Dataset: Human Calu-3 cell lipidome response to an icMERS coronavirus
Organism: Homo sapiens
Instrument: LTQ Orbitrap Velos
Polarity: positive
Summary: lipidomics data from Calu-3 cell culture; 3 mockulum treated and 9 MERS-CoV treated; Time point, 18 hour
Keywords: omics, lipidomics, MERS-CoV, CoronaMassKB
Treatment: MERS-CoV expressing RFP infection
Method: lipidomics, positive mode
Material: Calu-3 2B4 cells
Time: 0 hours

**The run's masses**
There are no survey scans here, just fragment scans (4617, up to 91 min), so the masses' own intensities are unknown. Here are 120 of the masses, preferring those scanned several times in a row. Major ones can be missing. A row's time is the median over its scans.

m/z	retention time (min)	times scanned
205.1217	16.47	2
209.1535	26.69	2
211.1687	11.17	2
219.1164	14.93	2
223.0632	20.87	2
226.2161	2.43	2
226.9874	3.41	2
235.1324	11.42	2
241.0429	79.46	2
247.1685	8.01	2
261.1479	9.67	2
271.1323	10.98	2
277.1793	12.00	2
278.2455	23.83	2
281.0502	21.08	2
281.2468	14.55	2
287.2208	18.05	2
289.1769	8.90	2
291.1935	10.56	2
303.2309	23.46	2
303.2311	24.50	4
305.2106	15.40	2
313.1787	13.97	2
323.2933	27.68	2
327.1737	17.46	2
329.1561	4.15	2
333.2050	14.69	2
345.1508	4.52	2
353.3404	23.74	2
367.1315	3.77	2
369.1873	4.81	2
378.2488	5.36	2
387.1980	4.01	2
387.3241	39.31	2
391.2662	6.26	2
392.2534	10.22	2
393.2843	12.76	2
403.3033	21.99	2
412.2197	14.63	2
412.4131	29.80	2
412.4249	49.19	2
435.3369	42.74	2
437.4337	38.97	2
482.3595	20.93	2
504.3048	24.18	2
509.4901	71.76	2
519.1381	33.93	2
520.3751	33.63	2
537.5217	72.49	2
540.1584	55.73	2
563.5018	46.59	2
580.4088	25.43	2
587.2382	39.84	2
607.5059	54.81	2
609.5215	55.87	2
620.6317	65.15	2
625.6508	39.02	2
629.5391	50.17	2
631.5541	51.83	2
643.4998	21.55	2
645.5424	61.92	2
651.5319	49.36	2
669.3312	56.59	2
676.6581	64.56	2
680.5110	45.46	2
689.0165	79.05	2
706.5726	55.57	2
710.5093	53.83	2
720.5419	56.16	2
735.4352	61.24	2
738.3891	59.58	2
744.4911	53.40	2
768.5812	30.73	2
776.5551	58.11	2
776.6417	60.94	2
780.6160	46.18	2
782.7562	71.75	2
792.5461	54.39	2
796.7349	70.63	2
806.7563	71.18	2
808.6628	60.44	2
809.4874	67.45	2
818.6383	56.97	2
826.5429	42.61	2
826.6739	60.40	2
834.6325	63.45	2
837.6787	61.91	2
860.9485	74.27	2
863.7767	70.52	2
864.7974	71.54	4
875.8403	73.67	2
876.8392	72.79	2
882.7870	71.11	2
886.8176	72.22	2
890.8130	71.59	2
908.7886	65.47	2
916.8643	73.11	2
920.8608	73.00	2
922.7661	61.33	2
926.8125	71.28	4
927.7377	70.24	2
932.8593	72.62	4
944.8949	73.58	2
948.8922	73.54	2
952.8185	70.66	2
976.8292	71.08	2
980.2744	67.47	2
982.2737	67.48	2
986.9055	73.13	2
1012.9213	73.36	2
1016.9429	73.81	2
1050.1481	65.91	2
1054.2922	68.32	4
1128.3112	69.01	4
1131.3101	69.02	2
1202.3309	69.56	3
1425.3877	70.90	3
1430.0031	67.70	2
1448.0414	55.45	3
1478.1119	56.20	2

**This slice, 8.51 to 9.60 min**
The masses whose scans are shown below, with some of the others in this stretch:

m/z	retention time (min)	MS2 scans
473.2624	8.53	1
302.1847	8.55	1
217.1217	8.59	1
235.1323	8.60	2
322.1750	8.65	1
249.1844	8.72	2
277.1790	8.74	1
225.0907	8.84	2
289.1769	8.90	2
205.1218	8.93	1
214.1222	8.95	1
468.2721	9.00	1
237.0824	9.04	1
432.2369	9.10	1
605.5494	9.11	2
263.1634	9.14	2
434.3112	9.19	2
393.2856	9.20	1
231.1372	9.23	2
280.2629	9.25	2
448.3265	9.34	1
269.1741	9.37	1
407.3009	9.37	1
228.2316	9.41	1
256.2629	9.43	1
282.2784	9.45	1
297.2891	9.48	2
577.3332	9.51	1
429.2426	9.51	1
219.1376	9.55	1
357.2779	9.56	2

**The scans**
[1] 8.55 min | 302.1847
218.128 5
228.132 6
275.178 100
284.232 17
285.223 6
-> Tentative composition C17H24N3O2+. A better scan would help confirm this.

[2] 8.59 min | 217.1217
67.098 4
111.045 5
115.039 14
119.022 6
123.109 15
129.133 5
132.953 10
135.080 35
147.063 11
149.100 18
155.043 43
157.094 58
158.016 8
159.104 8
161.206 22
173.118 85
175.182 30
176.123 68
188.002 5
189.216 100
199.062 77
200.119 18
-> Ion formula C14H17O2+; adduct and structure open. A better scan would help confirm this. Some main peaks are unassigned, so the spectrum may be mixed.

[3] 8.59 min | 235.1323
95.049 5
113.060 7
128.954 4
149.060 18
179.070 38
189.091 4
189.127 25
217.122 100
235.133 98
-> Likely formula C14H18O3 ([M+H]+, ion C14H19O3+). Estimated probability 0.98.
Peaks: 95.049: C6H7O+ | 113.060: C6H9O2+ | 149.060: C9H9O2+ | 179.070: C10H11O3+ | 189.091: C12H13O2+ | 189.127: C13H17O+ | 217.122: C14H17O2+ | 235.133: C14H19O3+ precursor
Chance of each structure for C14H18O3 [M+H]+: 6% CCOc1ccc(C2(C(=O)O)CC2(C)C)cc1 | 4% 3-(4-ethoxyphenyl)-4-methylpent-2-enoic acid, CCOc1ccc(C(=CC(=O)O)C(C)C)cc1 | 90% other

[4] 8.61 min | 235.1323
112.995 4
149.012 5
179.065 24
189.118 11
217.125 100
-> Tentative composition C14H19O3+.

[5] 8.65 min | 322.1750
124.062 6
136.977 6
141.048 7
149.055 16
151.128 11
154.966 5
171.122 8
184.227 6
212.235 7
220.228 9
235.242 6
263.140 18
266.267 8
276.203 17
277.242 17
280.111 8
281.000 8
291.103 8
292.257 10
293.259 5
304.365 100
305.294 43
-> Tentative composition C16H24N3O4+. A better scan would help confirm this. Some main peaks are unassigned, so the spectrum may be mixed.

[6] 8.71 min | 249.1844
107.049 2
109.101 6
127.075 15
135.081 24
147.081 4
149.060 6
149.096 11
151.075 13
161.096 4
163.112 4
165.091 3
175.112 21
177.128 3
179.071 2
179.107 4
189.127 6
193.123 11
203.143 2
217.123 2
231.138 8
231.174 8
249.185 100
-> Ion formula C16H25O2+; adduct and structure open. Estimated probability 1.00.
Peaks: 107.049: C7H7O+ | 109.101: C8H13+ | 127.075: C7H11O2+ | 135.081: C9H11O+ | 147.081: C10H11O+ | 149.060: C9H9O2+ | 149.096: C10H13O+ | 151.075: C9H11O2+ | 161.096: C11H13O+ | 163.112: C11H15O+ | 165.091: C10H13O2+ | 175.112: C12H15O+ | 177.128: C12H17O+ | 179.107: C11H15O2+ | 189.127: C13H17O+ | 193.123: C12H17O2+ | 203.143: C14H19O+ | 231.174: C16H23O+ | 249.185: C16H25O2+ precursor

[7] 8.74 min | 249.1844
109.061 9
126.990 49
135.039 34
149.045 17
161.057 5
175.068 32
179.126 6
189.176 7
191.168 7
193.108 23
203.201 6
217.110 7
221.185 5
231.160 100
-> Ion formula C16H25O2+; adduct and structure open. A better scan would help confirm this. Some main peaks are unassigned, so the spectrum may be mixed.

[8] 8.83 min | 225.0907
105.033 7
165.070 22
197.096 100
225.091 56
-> [M+H-H2O]+ of C15H14O3; best candidate, uncertain: methyl 2-hydroxy-2,2-diphenylacetate, COC(=O)C(O)(c1ccccc1)c1ccccc1. Estimated probability 0.69.
Peaks: 105.033: C7H5O+ | 165.070: C13H9+ | 197.096: C14H13O+ | 225.091: C15H13O2+ precursor
Chance of each structure for C15H14O3 [M+H-H2O]+: 69% methyl 2-hydroxy-2,2-diphenylacetate, COC(=O)C(O)(c1ccccc1)c1ccccc1 | 31% other

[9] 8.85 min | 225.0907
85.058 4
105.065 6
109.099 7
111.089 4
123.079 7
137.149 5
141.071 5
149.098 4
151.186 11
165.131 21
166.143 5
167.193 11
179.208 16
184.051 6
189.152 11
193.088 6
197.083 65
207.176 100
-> Ion formula C15H13O2+; adduct and structure open. A better scan would help confirm this. Some main peaks are unassigned, so the spectrum may be mixed.

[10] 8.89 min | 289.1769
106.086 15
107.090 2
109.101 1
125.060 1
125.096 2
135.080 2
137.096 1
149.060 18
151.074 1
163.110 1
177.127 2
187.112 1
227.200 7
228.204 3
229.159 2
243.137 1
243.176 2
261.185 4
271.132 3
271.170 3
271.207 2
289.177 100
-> Fragments with one fitting formula: 137.096 C9H13O+, 125.096 C8H13O+, 125.060 C7H9O2+, 109.101 C8H13+, 106.086 C4H12NO2+.

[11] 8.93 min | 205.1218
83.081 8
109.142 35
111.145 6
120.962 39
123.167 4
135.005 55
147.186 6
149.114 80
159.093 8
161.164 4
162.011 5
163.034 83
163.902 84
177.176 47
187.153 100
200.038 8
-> Ion formula C13H17O2+; adduct and structure open. A better scan would help confirm this. Some main peaks are unassigned, so the spectrum may be mixed.

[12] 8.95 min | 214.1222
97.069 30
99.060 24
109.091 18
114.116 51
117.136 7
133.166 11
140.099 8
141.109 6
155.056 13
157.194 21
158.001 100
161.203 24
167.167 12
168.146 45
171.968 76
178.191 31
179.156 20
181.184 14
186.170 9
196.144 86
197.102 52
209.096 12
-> Ion formula C14H16NO+; adduct and structure open. A better scan would help confirm this. Some main peaks are unassigned, so the spectrum may be mixed.

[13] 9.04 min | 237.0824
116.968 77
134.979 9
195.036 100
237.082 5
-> Reads as inorganic or metal-containing ion. Estimated probability 0.93.

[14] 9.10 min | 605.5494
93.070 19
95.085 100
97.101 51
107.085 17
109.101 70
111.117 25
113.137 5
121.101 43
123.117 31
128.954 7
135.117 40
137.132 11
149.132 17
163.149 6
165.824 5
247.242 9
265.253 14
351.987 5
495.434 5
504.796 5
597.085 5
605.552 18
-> Likely formula C39H74O5 ([M+H-H2O]+, ion C39H73O4+). Estimated probability 0.92. Likely class: Glycerolipids.
Peaks: 93.070: C7H9+ | 95.085: C7H11+ | 97.101: C7H13+ | 107.085: C8H11+ | 109.101: C8H13+ | 111.117: C8H15+ | 121.101: C9H13+ | 123.117: C9H15+ | 135.117: C10H15+ | 137.132: C10H17+ | 149.132: C11H17+ | 163.149: C12H19+ | 247.242: C18H31+ | 265.253: C18H33O+ | 605.552: C39H73O4+ precursor

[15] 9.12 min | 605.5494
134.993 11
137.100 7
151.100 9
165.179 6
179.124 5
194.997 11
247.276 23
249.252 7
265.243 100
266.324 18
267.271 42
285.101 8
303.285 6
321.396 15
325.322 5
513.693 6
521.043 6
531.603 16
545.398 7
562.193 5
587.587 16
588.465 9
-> Ion formula C39H73O4+; adduct and structure open. A better scan would help confirm this.

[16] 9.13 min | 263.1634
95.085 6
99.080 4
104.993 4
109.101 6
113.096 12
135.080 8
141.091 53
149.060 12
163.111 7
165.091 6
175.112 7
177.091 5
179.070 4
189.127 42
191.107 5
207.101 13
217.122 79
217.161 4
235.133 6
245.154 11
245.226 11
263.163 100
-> Likely formula C16H22O3 ([M+H]+, ion C16H23O3+). Estimated probability 0.89.
Peaks: 95.085: C7H11+ | 99.080: C6H11O+ | 109.101: C8H13+ | 113.096: C7H13O+ | 135.080: C9H11O+ | 141.091: C8H13O2+ | 149.060: C9H9O2+ | 163.111: C11H15O+ | 165.091: C10H13O2+ | 175.112: C12H15O+ | 177.091: C11H13O2+ | 179.070: C10H11O3+ | 189.127: C13H17O+ | 191.107: C12H15O2+ | 207.101: C12H15O3+ | 217.122: C14H17O2+ | 235.133: C14H19O3+ | 245.154: C16H21O2+ | 263.163: C16H23O3+ precursor

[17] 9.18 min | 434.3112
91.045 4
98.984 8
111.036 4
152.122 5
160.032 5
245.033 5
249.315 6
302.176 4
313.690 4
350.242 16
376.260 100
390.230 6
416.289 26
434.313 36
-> Tentative composition C23H40N5O3+. This ion alone may not settle the call. Estimated probability 0.51.
Peaks: 302.176: C18H24NO3+ | 350.242: C19H32N3O3+ | 376.260: C21H34N3O3+ | 434.313: C23H40N5O3+ precursor

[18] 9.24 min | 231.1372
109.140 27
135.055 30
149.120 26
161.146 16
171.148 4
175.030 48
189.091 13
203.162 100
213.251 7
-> Ion formula C15H19O2+; adduct and structure open. A better scan would help confirm this. Some main peaks are unassigned, so the spectrum may be mixed.

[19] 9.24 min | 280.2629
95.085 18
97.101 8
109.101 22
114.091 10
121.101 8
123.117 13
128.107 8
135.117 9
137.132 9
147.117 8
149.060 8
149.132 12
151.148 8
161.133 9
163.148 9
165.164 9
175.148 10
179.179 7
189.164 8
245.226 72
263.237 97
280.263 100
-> Likely the lipid FA 18:2 amide (C18H33NO, [M+H]+). Estimated probability 0.76.
Peaks: 95.085: C7H11+ | 97.101: C7H13+ | 109.101: C8H13+ | 114.091: C6H12NO+ | 121.101: C9H13+ | 123.117: C9H15+ | 128.107: C7H14NO+ | 135.117: C10H15+ | 137.132: C10H17+ | 147.117: C11H15+ | 149.132: C11H17+ | 151.148: C11H19+ | 163.148: C12H19+ | 165.164: C12H21+ | 179.179: C13H23+ | 245.226: C18H29+ | 263.237: C18H31O+ | 280.263: C18H34NO+ precursor

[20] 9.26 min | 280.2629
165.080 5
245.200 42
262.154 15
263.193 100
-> Ion formula C18H34NO+; adduct and structure open. A better scan would help confirm this. Some main peaks are unassigned, so the spectrum may be mixed.

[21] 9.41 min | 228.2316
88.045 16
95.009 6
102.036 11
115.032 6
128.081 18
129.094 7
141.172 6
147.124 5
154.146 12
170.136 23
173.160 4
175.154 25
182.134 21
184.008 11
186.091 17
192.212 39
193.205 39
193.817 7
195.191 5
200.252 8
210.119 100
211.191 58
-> Tentative composition C14H30NO+. Some main peaks are unassigned, so the spectrum may be mixed.

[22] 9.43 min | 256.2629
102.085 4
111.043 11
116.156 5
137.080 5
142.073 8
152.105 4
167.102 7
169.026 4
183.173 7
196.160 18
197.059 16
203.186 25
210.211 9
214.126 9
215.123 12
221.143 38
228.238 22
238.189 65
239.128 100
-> Tentative composition C16H34NO+. Some main peaks are unassigned, so the spectrum may be mixed.

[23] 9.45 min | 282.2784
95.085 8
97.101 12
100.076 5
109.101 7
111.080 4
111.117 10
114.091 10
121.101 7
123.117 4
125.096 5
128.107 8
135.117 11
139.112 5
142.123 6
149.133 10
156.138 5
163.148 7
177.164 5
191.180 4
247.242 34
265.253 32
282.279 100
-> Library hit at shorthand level: FA 18:1 amide | C18H35NO | [M+H]+. (fatty acid amide).
Peaks: 95.085: C7H11+ | 97.101: C7H13+ | 100.076: C5H10NO+ | 109.101: C8H13+ | 111.080: C7H11O+ | 111.117: C8H15+ | 114.091: C6H12NO+ | 121.101: C9H13+ | 123.117: C9H15+ | 125.096: C8H13O+ | 128.107: C7H14NO+ | 135.117: C10H15+ | 139.112: C9H15O+ | 142.123: C8H16NO+ | 149.133: C11H17+ | 156.138: C9H18NO+ | 247.242: C18H31+ | 265.253: C18H33O+ | 282.279: C18H36NO+ precursor

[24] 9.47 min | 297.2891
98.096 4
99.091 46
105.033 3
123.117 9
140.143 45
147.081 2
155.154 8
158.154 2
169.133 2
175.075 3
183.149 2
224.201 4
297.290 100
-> Likely formula C18H36N2O ([M+H]+, ion C18H37N2O+). Estimated probability 0.86.
Peaks: 98.096: C6H12N+ | 99.091: C5H11N2+ | 123.117: C9H15+ | 140.143: C9H18N+ | 155.154: C9H19N2+ | 158.154: C9H20NO+ | 169.133: C9H17N2O+ | 183.149: C10H19N2O+ | 224.201: C14H26NO+ | 297.290: C18H37N2O+ precursor
Chance of each structure for C18H36N2O [M+H]+: 16% N-(2,2,6,6-tetramethylpiperidin-4-yl)nonanamide, CCCCCCCCC(=O)NC1CC(C)(C)NC(C)(C)C1 | 14% CC1(C)CC(OC2CC(C)(C)NC(C)(C)C2)CC(C)(C)N1 | 10% CC1(C)CCCC(C)(C)N1N1C(C)(C)CC(O)CC1(C)C | 60% other

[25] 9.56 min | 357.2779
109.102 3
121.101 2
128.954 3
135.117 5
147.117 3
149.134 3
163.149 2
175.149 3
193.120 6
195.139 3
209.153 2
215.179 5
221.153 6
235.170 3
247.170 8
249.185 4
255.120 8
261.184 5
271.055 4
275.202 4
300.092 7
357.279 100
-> Ion formula C24H37O2+; adduct and structure open.

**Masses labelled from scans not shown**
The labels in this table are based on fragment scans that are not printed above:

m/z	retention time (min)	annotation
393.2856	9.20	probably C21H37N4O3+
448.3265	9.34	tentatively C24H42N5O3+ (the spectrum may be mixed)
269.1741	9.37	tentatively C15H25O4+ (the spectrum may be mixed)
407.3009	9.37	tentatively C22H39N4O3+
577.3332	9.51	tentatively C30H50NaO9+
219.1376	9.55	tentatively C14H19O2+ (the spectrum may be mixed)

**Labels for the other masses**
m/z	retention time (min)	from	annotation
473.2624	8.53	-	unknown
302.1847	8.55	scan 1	tentatively C17H24N3O2+
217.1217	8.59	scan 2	probably C14H17O2+ (the spectrum may be mixed)
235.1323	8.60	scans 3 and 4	probably C14H18O3 [M+H]+
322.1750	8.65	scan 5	tentatively C16H24N3O4+ (the spectrum may be mixed)
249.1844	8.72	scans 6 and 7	C16H25O2+
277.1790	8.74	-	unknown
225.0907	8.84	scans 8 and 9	tentatively methyl 2-hydroxy-2,2-diphenylacetate, C15H14O3 [M+H-H2O]+
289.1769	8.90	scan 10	unknown
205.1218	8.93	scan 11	probably C13H17O2+ (the spectrum may be mixed)
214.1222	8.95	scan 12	probably C14H16NO+ (the spectrum may be mixed)
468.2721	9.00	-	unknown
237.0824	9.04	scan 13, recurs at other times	probably an inorganic or metal-containing ion (perhaps background, or a peak's tail)
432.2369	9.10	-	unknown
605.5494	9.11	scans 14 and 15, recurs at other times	probably C39H74O5 [M+H-H2O]+ (perhaps background, or a peak's tail)
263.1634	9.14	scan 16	probably C16H22O3 [M+H]+
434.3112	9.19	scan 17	tentatively C23H40N5O3+
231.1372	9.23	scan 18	probably C15H19O2+ (the spectrum may be mixed)
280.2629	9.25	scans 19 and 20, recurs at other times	likely FA 18:2 amide, C18H33NO [M+H]+ (perhaps background, or a peak's tail)
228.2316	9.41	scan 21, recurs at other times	tentatively C14H30NO+ (the spectrum may be mixed) (perhaps background, or a peak's tail)
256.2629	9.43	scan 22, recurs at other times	tentatively C16H34NO+ (the spectrum may be mixed) (perhaps background, or a peak's tail)
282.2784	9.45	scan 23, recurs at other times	putatively FA 18:1 amide, C18H35NO [M+H]+, usually a lab contaminant (perhaps background, or a peak's tail)
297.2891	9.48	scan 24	probably C18H36N2O [M+H]+
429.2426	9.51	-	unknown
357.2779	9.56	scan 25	probably C24H37O2+